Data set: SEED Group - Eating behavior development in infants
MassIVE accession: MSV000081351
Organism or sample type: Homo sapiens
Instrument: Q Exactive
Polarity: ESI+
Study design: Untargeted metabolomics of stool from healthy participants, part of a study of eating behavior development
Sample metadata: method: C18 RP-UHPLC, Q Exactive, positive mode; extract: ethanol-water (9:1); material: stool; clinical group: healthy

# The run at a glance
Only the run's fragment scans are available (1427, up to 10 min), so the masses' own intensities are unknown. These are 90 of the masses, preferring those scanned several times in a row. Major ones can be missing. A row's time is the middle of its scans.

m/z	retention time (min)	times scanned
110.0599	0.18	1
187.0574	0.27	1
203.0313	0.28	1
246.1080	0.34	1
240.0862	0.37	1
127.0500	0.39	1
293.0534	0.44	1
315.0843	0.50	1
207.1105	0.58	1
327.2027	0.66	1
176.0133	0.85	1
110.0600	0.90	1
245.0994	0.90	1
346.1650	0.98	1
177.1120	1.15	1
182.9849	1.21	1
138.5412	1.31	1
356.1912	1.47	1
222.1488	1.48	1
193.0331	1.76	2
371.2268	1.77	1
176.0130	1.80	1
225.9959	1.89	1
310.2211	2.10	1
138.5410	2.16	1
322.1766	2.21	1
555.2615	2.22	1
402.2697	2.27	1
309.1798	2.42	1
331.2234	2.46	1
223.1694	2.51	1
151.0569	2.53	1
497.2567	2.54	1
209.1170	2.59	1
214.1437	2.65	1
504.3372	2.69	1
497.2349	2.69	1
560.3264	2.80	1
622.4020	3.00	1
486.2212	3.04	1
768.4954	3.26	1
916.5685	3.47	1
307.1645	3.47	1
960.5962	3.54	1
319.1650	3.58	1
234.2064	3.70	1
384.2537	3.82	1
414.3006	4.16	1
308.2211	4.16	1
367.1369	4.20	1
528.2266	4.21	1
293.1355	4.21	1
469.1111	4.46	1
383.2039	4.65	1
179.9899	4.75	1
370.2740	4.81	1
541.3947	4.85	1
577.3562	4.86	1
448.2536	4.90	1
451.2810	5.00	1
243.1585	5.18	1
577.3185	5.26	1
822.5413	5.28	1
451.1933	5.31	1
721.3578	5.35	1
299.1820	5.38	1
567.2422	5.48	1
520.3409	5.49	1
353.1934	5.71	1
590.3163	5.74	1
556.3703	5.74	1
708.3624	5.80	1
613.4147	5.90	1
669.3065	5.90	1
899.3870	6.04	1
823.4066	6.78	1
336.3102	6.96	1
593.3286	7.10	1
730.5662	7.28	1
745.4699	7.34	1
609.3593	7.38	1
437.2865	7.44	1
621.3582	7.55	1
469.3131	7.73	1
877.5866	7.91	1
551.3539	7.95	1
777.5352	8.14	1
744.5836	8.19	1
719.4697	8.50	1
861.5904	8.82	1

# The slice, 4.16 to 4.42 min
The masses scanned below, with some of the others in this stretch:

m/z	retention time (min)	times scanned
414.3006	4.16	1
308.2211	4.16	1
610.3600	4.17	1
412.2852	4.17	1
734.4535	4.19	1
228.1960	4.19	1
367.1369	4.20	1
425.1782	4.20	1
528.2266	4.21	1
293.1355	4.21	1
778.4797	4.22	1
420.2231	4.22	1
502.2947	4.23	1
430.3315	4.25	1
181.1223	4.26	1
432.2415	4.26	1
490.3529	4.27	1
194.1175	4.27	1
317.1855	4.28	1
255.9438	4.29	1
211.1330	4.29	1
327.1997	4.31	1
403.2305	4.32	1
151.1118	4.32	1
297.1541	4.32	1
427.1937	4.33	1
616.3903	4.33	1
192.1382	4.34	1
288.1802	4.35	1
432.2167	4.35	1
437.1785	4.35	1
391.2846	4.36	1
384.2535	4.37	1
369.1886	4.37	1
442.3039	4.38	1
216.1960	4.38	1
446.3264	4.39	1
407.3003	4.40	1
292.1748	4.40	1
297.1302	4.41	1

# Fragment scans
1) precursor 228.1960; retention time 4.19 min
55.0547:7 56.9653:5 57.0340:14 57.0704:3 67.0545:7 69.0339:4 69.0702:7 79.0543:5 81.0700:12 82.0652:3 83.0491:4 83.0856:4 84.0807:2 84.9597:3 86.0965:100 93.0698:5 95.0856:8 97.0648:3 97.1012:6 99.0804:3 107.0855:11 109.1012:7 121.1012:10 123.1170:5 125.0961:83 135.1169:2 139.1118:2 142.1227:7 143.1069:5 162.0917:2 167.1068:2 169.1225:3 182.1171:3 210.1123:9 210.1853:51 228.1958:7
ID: Composition C13H26NO2+; not identified further. Estimated probability 0.98.
Fragment ions: 55.0547 C4H7+ (loss of C9H19NO2); 57.0340 C3H5O+ (loss of C10H21NO); 67.0545 C5H7+ (loss of C8H19NO2); 69.0702 C5H9+ (loss of C8H17NO2); 79.0543 C6H7+; 81.0700 C6H9+ (loss of C7H17NO2); 83.0491 C5H7O+ (loss of C8H19NO); 86.0965 C5H12N+ (loss of C8H14O2); 93.0698 C7H9+; 95.0856 C7H11+ (loss of C6H15NO2); 97.1012 C7H13+ (loss of C6H13NO2); 107.0855 C8H11+; 109.1012 C8H13+ (loss of C5H13NO2); 121.1012 C9H13+; 123.1170 C9H15+ (loss of C4H11NO2); 125.0961 C8H13O+ (loss of C5H13NO); 142.1227 C8H16NO+ (loss of C5H10O); 143.1069 C8H15O2+ (loss of C5H11N); 210.1853 C13H24NO+ (loss of H2O); 228.1958 C13H26NO2+ (precursor)

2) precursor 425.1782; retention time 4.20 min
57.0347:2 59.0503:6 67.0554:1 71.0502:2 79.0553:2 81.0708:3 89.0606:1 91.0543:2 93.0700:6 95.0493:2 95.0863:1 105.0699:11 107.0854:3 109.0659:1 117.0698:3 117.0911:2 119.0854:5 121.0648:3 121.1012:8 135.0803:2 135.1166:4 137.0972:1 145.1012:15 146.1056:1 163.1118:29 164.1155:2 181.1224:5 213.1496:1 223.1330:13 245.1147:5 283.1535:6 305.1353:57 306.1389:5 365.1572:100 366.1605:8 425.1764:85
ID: Likely formula C19H30O9 ([M+Na]+, ion C19H30NaO9+). Estimated probability 0.97.
Fragment ions: 93.0700 C7H9+; 105.0699 C8H9+; 119.0854 C9H11+; 121.1012 C9H13+; 145.1012 C11H13+; 163.1118 C11H15O+; 181.1224 C11H17O2+; 223.1330 C13H19O3+; 245.1147 C13H18NaO3+ (loss of C6H12O6); 283.1535 C15H23O5+ (loss of C4H7NaO4); 305.1353 C15H22NaO5+ (loss of C4H8O4); 365.1572 C17H26NaO7+ (loss of C2H4O2); 425.1764 C19H30NaO9+ (precursor)
Structure candidates for C19H30O9 [M+Na]+, most likely first: CCC(OC(C)=O)C(C)C1OC(OC(C)=O)(C(=O)OC)CC(OC(C)=O)C1C: 7%; CC(=O)OCC(OC(C)=O)C(OC(C)=O)C1OC(C)(C)CC(OC(C)=O)C1C: 5%; CCC(OC(C)=O)C(OC(C)=O)C1OC(C)(C(=O)OC)CC(OC(C)=O)C1C: 4%; CCC(OC(C)=O)C(OC(C)=O)C1OC(OC(C)=O)(C(=O)OC)CC(C)C1C: 4%; something else: 80%

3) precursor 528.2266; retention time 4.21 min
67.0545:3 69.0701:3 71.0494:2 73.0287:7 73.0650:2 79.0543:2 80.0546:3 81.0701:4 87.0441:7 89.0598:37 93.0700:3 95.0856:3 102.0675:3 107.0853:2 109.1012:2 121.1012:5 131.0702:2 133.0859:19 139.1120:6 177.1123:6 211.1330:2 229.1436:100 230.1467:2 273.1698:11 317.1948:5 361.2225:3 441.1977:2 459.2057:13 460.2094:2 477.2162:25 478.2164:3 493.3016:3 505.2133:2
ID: By mass alone: 139.1120 C9H15O+, 89.0598 C4H9O2+, 87.0441 C4H7O2+, 73.0287 C3H5O2+. Formula candidates: C21H38NO14+ 0.38. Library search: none.

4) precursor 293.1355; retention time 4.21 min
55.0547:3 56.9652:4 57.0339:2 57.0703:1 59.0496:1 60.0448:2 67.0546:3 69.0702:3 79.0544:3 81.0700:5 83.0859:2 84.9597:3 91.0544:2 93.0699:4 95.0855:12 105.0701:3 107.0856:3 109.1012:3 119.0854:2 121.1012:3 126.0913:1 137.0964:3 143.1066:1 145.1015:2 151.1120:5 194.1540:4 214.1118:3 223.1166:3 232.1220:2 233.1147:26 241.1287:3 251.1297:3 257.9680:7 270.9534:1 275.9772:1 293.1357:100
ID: Likely formula C14H22O5 ([M+Na]+, ion C14H22NaO5+). Estimated probability 0.92.
Fragment ions: 55.0547 C4H7+; 57.0339 C3H5O+; 57.0703 C4H9+; 59.0496 C3H7O+; 67.0546 C5H7+; 69.0702 C5H9+; 79.0544 C6H7+; 81.0700 C6H9+; 83.0859 C6H11+; 91.0544 C7H7+; 93.0699 C7H9+; 95.0855 C7H11+ (loss of C7H11NaO5); 105.0701 C8H9+ (loss of C6H13NaO5); 107.0856 C8H11+ (loss of C6H11NaO5); 109.1012 C8H13+ (loss of C6H9NaO5); 119.0854 C9H11+ (loss of C5H11NaO5); 121.1012 C9H13+ (loss of C5H9NaO5); 137.0964 C9H13O+ (loss of C5H9NaO4); 143.1066 C8H15O2+ (loss of C6H7NaO3); 145.1015 C11H13+; 151.1120 C10H15O+ (loss of C4H7NaO4); 233.1147 C12H18NaO3+ (loss of C2H4O2); 293.1357 C14H22NaO5+ (precursor)

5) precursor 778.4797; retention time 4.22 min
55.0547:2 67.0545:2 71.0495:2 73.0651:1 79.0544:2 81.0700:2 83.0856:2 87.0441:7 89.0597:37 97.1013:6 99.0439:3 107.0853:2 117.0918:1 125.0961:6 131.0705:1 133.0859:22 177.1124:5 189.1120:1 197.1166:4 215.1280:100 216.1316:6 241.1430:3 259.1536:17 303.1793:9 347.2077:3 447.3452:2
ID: Likely formula C35H68O17 ([M+NH4]+, ion C35H72NO17+). Estimated probability 0.98.
Fragment ions: 87.0441 C4H7O2+; 89.0597 C4H9O2+; 97.1013 C7H13+; 125.0961 C8H13O+; 177.1124 C8H17O4+; 215.1280 C11H19O4+; 259.1536 C13H23O5+; 303.1793 C15H27O6+
Structure candidates for C35H68O17 [M+NH4]+, most likely first: O=C(O)CCCCCCCC(=O)OCCOCCOCCOCCOCCOCCOCCOCCOCCOCCOCCOCCOCCO (in silico): 22%; something else: 78%

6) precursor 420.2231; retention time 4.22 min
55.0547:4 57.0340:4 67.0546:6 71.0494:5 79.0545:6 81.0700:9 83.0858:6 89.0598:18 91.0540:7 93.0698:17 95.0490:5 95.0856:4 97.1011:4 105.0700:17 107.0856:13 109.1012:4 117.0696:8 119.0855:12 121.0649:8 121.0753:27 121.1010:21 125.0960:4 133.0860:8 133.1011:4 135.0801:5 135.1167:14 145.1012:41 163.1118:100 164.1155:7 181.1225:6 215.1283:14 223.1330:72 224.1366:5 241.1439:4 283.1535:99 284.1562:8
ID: Appears at about the same time as scan 2, and the two masses fit one molecule, C19H30O9, as [M+Na]+ there and [M+NH4]+ here. The ion is then C19H34NO9+.
Fragment ions: 55.0547 C4H7+; 67.0546 C5H7+; 71.0494 C4H7O+; 79.0545 C6H7+; 81.0700 C6H9+; 83.0858 C6H11+; 89.0598 C4H9O2+; 91.0540 C7H7+; 93.0698 C7H9+; 95.0490 C6H7O+; 95.0856 C7H11+; 97.1011 C7H13+; 105.0700 C8H9+; 107.0856 C8H11+; 117.0696 C9H9+; 119.0855 C9H11+; 121.0649 C8H9O+; 121.1010 C9H13+; 125.0960 C8H13O+; 135.0801 C9H11O+; 135.1167 C10H15+; 145.1012 C11H13+; 163.1118 C11H15O+; 181.1225 C11H17O2+; 215.1283 C11H19O4+; 223.1330 C13H19O3+ (loss of C6H15NO6); 241.1439 C13H21O4+ (loss of C6H13NO5); 283.1535 C15H23O5+ (loss of C4H11NO4)
Structure candidates for C19H30O9 [M+NH4]+, most likely first: CC(=O)OCC(OC(C)=O)C(OC(C)=O)C1OC(C)(C)CC(OC(C)=O)C1C: 7%; CCC(OC(C)=O)C(C)C1OC(OC(C)=O)(C(=O)OC)CC(OC(C)=O)C1C: 3%; something else: 90%

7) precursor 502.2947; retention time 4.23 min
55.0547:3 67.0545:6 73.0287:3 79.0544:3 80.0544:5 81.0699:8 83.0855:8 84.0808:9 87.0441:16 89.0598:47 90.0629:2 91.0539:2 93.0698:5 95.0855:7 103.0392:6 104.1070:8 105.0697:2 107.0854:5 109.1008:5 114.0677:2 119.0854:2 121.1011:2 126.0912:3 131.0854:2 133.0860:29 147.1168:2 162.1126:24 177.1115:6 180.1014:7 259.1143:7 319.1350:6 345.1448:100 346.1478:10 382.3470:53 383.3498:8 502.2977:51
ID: Ion formula probably C27H45NNaO4S+. Another ion of the same compound would help confirm this.

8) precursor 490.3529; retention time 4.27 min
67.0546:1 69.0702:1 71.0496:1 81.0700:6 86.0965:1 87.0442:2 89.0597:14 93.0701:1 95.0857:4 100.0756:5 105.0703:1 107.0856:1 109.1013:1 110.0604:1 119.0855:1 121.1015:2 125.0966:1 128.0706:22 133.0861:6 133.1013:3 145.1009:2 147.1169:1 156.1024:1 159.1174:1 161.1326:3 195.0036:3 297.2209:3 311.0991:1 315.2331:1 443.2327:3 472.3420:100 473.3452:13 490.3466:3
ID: Composition C29H48NO5+; not identified further. Estimated probability 0.99.
Fragment ions: 81.0700 C6H9+; 95.0857 C7H11+; 100.0756 C5H10NO+; 128.0706 C6H10NO2+; 472.3420 C29H46NO4+ (loss of H2O)

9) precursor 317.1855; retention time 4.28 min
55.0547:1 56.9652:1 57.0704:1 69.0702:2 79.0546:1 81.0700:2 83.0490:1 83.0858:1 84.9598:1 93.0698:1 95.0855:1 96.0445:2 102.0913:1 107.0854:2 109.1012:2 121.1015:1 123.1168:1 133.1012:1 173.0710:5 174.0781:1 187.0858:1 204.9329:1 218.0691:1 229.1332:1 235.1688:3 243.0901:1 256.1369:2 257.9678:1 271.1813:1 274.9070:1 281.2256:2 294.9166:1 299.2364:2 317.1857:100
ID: Ion formula probably C18H25N2O3+. Estimated probability 0.75.
Fragment ions: 55.0547 C4H7+; 57.0704 C4H9+; 69.0702 C5H9+; 79.0546 C6H7+; 81.0700 C6H9+; 83.0490 C5H7O+; 83.0858 C6H11+; 93.0698 C7H9+; 95.0855 C7H11+; 96.0445 C5H6NO+; 102.0913 C5H12NO+; 107.0854 C8H11+; 109.1012 C8H13+; 121.1015 C9H13+ (loss of C9H12N2O3); 123.1168 C9H15+ (loss of C9H10N2O3); 173.0710 C10H9N2O+ (loss of C8H16O2); 174.0781 C10H10N2O+•; 187.0858 C11H11N2O+ (loss of C7H14O2); 218.0691 C11H10N2O3+•; 229.1332 C14H17N2O+ (loss of C4H8O2); 235.1688 C15H23O2+ (loss of C3H2N2O); 271.1813 C17H23N2O+ (loss of CH2O2); 317.1857 C18H25N2O3+ (precursor)

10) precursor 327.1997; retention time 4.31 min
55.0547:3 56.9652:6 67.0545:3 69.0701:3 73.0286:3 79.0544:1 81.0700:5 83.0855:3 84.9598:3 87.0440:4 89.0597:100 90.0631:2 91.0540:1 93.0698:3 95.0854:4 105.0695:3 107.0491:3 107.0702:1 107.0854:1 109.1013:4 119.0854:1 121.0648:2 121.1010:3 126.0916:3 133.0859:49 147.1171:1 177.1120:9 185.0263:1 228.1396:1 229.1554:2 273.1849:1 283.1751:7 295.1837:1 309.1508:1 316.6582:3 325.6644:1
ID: heptaethylene glycol, OCCOCCOCCOCCOCCOCCOCCO; C14H30O8, [M+H]+. No standard was run. Estimated probability 0.95. Likely class: Organooxygen compounds.
Fragment ions: 81.0700 C6H9+; 87.0440 C4H7O2+; 89.0597 C4H9O2+ (piece *CCOCCO); 177.1120 C8H17O4+ (piece *CCOCCOCCOCCO); 283.1751 C12H27O7+ (loss of C2H4O)
Structure candidates for C14H30O8 [M+H]+, most likely first: heptaethylene glycol, OCCOCCOCCOCCOCCOCCOCCO: 95%; something else: 5%

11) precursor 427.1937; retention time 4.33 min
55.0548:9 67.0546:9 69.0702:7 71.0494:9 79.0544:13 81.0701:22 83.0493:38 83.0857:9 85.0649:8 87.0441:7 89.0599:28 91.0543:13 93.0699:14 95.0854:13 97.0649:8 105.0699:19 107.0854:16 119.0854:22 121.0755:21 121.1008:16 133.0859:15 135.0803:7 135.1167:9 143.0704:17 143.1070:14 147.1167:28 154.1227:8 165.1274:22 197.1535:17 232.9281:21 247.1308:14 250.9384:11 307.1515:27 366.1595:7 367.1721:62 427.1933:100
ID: Likely formula C19H32O9 ([M+Na]+, ion C19H32NaO9+). Estimated probability 0.93. Likely class: Carboxylic acids and derivatives.
Fragment ions: 55.0548 C4H7+; 67.0546 C5H7+; 69.0702 C5H9+; 71.0494 C4H7O+; 79.0544 C6H7+; 81.0701 C6H9+; 83.0493 C5H7O+; 83.0857 C6H11+; 85.0649 C5H9O+; 87.0441 C4H7O2+; 89.0599 C4H9O2+; 91.0543 C7H7+; 93.0699 C7H9+; 95.0854 C7H11+; 97.0649 C6H9O+; 105.0699 C8H9+; 107.0854 C8H11+; 119.0854 C9H11+; 121.1008 C9H13+; 135.0803 C9H11O+; 135.1167 C10H15+; 143.0704 C7H11O3+; 143.1070 C8H15O2+; 147.1167 C11H15+; 165.1274 C11H17O+; 197.1535 C12H21O2+; 247.1308 C13H20NaO3+ (loss of C6H12O6); 307.1515 C15H24NaO5+ (loss of C4H8O4); 367.1721 C17H28NaO7+ (loss of C2H4O2); 427.1933 C19H32NaO9+ (precursor)

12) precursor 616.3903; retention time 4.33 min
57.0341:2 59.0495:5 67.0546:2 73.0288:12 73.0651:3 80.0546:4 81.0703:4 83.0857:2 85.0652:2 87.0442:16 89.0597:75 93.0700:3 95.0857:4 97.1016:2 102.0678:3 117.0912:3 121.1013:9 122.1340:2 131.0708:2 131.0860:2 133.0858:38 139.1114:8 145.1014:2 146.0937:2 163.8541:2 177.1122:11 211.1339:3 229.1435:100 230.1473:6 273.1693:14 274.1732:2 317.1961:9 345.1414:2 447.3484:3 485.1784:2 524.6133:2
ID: Likely formula C28H54O13 ([M+NH4]+, ion C28H58NO13+). Estimated probability 0.92.
Fragment ions: 59.0495 C3H7O+; 73.0288 C3H5O2+; 87.0442 C4H7O2+; 89.0597 C4H9O2+; 121.1013 C9H13+; 139.1114 C9H15O+; 177.1122 C8H17O4+; 229.1435 C12H21O4+; 273.1693 C14H25O5+; 317.1961 C16H29O6+
Structure candidates for C28H54O13 [M+NH4]+, most likely first: O=C(CCCCCCCCC(=O)OCCOCCOCCOCCOCCO)OCCOCCOCCOCCO (in silico): 9%; O=C(O)CCCCCCCCC(=O)OCCOCCOCCOCCOCCOCCOCCOCCOCCO (in silico): 7%; something else: 84%

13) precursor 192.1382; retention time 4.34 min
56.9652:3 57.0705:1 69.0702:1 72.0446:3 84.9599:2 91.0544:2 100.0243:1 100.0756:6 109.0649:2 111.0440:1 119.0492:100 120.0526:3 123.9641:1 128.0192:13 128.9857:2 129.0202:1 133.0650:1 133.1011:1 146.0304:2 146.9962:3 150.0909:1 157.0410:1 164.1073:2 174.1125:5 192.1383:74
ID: Composition C12H18NO+; not identified further. Estimated probability 1.00.
Fragment ions: 100.0756 C5H10NO+ (loss of C7H8); 119.0492 C8H7O+ (loss of C4H11N); 192.1383 C12H18NO+ (precursor)

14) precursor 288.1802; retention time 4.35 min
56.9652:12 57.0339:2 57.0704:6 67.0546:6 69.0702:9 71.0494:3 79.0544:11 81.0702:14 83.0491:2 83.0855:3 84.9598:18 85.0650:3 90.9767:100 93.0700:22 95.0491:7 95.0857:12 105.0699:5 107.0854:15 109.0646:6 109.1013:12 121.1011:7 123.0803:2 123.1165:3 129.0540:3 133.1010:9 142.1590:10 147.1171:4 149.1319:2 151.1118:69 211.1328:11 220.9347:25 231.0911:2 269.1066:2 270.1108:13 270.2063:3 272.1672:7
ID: Likely formula C14H22O5 ([M+NH4]+, ion C14H26NO5+). Much of the strong signal is not assigned to this ion.

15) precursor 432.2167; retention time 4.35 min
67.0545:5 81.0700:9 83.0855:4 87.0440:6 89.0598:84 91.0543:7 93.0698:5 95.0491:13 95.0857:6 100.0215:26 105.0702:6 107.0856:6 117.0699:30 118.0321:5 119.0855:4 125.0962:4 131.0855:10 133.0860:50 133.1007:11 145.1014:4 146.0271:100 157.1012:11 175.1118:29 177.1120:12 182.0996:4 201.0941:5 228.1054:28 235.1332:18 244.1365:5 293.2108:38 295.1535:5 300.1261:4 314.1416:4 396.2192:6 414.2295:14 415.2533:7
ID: By mass alone: 157.1012 C12H13+, 131.0855 C10H11+, 117.0699 C9H9+, 107.0856 C8H11+, 105.0702 C8H9+, 95.0857 C7H11+, 95.0491 C6H7O+, 93.0698 C7H9+, 91.0543 C7H7+, 89.0598 C4H9O2+, 87.0440 C4H7O2+, 81.0700 C6H9+, 67.0545 C5H7+. Formula candidates: C19H34N3O6S+ 0.08. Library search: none.

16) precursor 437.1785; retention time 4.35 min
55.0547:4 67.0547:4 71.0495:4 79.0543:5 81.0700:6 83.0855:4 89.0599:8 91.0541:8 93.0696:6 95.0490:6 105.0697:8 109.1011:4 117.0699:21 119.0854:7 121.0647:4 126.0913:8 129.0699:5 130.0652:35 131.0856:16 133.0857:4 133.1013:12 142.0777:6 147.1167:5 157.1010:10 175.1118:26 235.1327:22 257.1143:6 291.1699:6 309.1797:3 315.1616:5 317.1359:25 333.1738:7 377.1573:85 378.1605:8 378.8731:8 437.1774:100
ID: Likely formula C20H30O9 ([M+Na]+, ion C20H30NaO9+). Estimated probability 0.95.
Fragment ions: 55.0547 C4H7+; 67.0547 C5H7+; 71.0495 C4H7O+; 79.0543 C6H7+; 81.0700 C6H9+; 83.0855 C6H11+; 89.0599 C4H9O2+; 91.0541 C7H7+; 93.0696 C7H9+; 95.0490 C6H7O+; 105.0697 C8H9+; 109.1011 C8H13+; 117.0699 C9H9+; 119.0854 C9H11+; 121.0647 C8H9O+; 129.0699 C10H9+; 131.0856 C10H11+; 147.1167 C11H15+; 157.1010 C12H13+; 175.1118 C12H15O+; 235.1327 C14H19O3+; 257.1143 C14H18NaO3+ (loss of C6H12O6); 317.1359 C16H22NaO5+ (loss of C4H8O4); 377.1573 C18H26NaO7+ (loss of C2H4O2); 437.1774 C20H30NaO9+ (precursor)

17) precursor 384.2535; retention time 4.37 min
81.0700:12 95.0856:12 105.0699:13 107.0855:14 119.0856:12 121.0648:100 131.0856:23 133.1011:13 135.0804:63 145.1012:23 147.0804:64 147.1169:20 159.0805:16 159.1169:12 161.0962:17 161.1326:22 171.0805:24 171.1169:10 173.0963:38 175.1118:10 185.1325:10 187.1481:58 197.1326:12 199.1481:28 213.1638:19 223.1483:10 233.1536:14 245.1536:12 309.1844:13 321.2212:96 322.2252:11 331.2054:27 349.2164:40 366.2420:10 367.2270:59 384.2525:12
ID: Composition C24H34NO3+; not identified further. Estimated probability 0.91.
Fragment ions: 81.0700 C6H9+; 95.0856 C7H11+; 105.0699 C8H9+; 107.0855 C8H11+; 119.0856 C9H11+; 121.0648 C8H9O+; 131.0856 C10H11+; 135.0804 C9H11O+; 145.1012 C11H13+; 147.0804 C10H11O+; 147.1169 C11H15+; 159.0805 C11H11O+; 159.1169 C12H15+; 161.0962 C11H13O+; 161.1326 C12H17+; 171.0805 C12H11O+; 171.1169 C13H15+; 173.0963 C12H13O+; 175.1118 C12H15O+; 185.1325 C14H17+ (loss of C10H17NO3); 187.1481 C14H19+ (loss of C10H15NO3); 197.1326 C15H17+ (loss of C9H17NO3); 199.1481 C15H19+ (loss of C9H15NO3); 213.1638 C16H21+ (loss of C8H13NO3); 223.1483 C17H19+ (loss of C7H15NO3); 233.1536 C15H21O2+ (loss of C9H13NO); 245.1536 C16H21O2+ (loss of C8H13NO); 309.1844 C21H25O2+ (loss of C3H9NO); 321.2212 C23H29O+ (loss of CH5NO2); 331.2054 C24H27O+ (loss of 2 H2O + NH3); 349.2164 C24H29O2+ (loss of H2O + NH3); 366.2420 C24H32NO2+ (loss of H2O); 367.2270 C24H31O3+ (loss of NH3); 384.2525 C24H34NO3+ (precursor)

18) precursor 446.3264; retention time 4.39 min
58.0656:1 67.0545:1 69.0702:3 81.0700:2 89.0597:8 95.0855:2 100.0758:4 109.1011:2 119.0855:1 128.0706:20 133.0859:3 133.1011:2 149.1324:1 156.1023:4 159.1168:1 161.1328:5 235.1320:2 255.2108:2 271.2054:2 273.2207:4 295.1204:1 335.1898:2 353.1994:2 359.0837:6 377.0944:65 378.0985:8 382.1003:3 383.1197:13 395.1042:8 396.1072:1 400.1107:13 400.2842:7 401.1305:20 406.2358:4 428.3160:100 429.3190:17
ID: Composition C27H44NO4+; not identified further.

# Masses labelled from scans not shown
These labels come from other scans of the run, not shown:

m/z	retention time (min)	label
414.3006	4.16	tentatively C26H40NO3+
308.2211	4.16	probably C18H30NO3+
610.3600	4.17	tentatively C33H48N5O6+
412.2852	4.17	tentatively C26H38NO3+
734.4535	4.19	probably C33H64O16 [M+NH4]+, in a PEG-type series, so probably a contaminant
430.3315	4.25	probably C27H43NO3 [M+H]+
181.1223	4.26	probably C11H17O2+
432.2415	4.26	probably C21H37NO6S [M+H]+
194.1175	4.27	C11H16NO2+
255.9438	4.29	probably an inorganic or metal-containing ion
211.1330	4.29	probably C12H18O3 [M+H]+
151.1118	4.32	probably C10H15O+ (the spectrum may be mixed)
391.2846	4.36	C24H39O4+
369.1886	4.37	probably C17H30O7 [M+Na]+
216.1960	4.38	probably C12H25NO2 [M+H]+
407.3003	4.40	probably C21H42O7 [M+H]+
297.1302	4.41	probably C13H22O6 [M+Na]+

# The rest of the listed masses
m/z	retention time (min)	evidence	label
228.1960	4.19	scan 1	C13H26NO2+
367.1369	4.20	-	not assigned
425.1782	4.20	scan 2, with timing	probably [M+Na]+ of the molecule that gives 420.2231 (C19H30O9)
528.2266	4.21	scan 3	not assigned
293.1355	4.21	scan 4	probably C14H22O5 [M+Na]+
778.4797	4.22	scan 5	probably C35H68O17 [M+NH4]+, in a PEG-type series, so probably a contaminant
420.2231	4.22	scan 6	probably C19H30O9 [M+NH4]+
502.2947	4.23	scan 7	tentatively C27H45NNaO4S+
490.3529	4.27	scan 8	C29H48NO5+
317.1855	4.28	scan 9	tentatively C18H25N2O3+
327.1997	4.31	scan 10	heptaethylene glycol, C14H30O8 [M+H]+, usually a lab contaminant
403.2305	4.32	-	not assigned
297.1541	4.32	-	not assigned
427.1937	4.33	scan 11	probably C19H32O9 [M+Na]+
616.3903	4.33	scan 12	probably C28H54O13 [M+NH4]+
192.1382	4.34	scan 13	C12H18NO+
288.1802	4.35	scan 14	probably C14H22O5 [M+NH4]+ (the spectrum may be mixed)
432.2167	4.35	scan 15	not assigned
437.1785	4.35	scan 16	probably C20H30O9 [M+Na]+
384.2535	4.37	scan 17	C24H34NO3+
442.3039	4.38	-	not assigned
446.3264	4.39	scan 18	probably C27H44NO4+
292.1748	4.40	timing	probably [M+NH4]+ of the molecule that gives 297.1302 (C13H22O6)

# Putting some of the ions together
- At 4.22 min, 2 masses probably come from one molecule, C19H30O9: 420.2231 [M+NH4]+ and 425.1782 [M+Na]+.
- At 4.41 min, 2 masses probably come from one molecule, C13H22O6: 297.1302 [M+Na]+ and 292.1748 [M+NH4]+.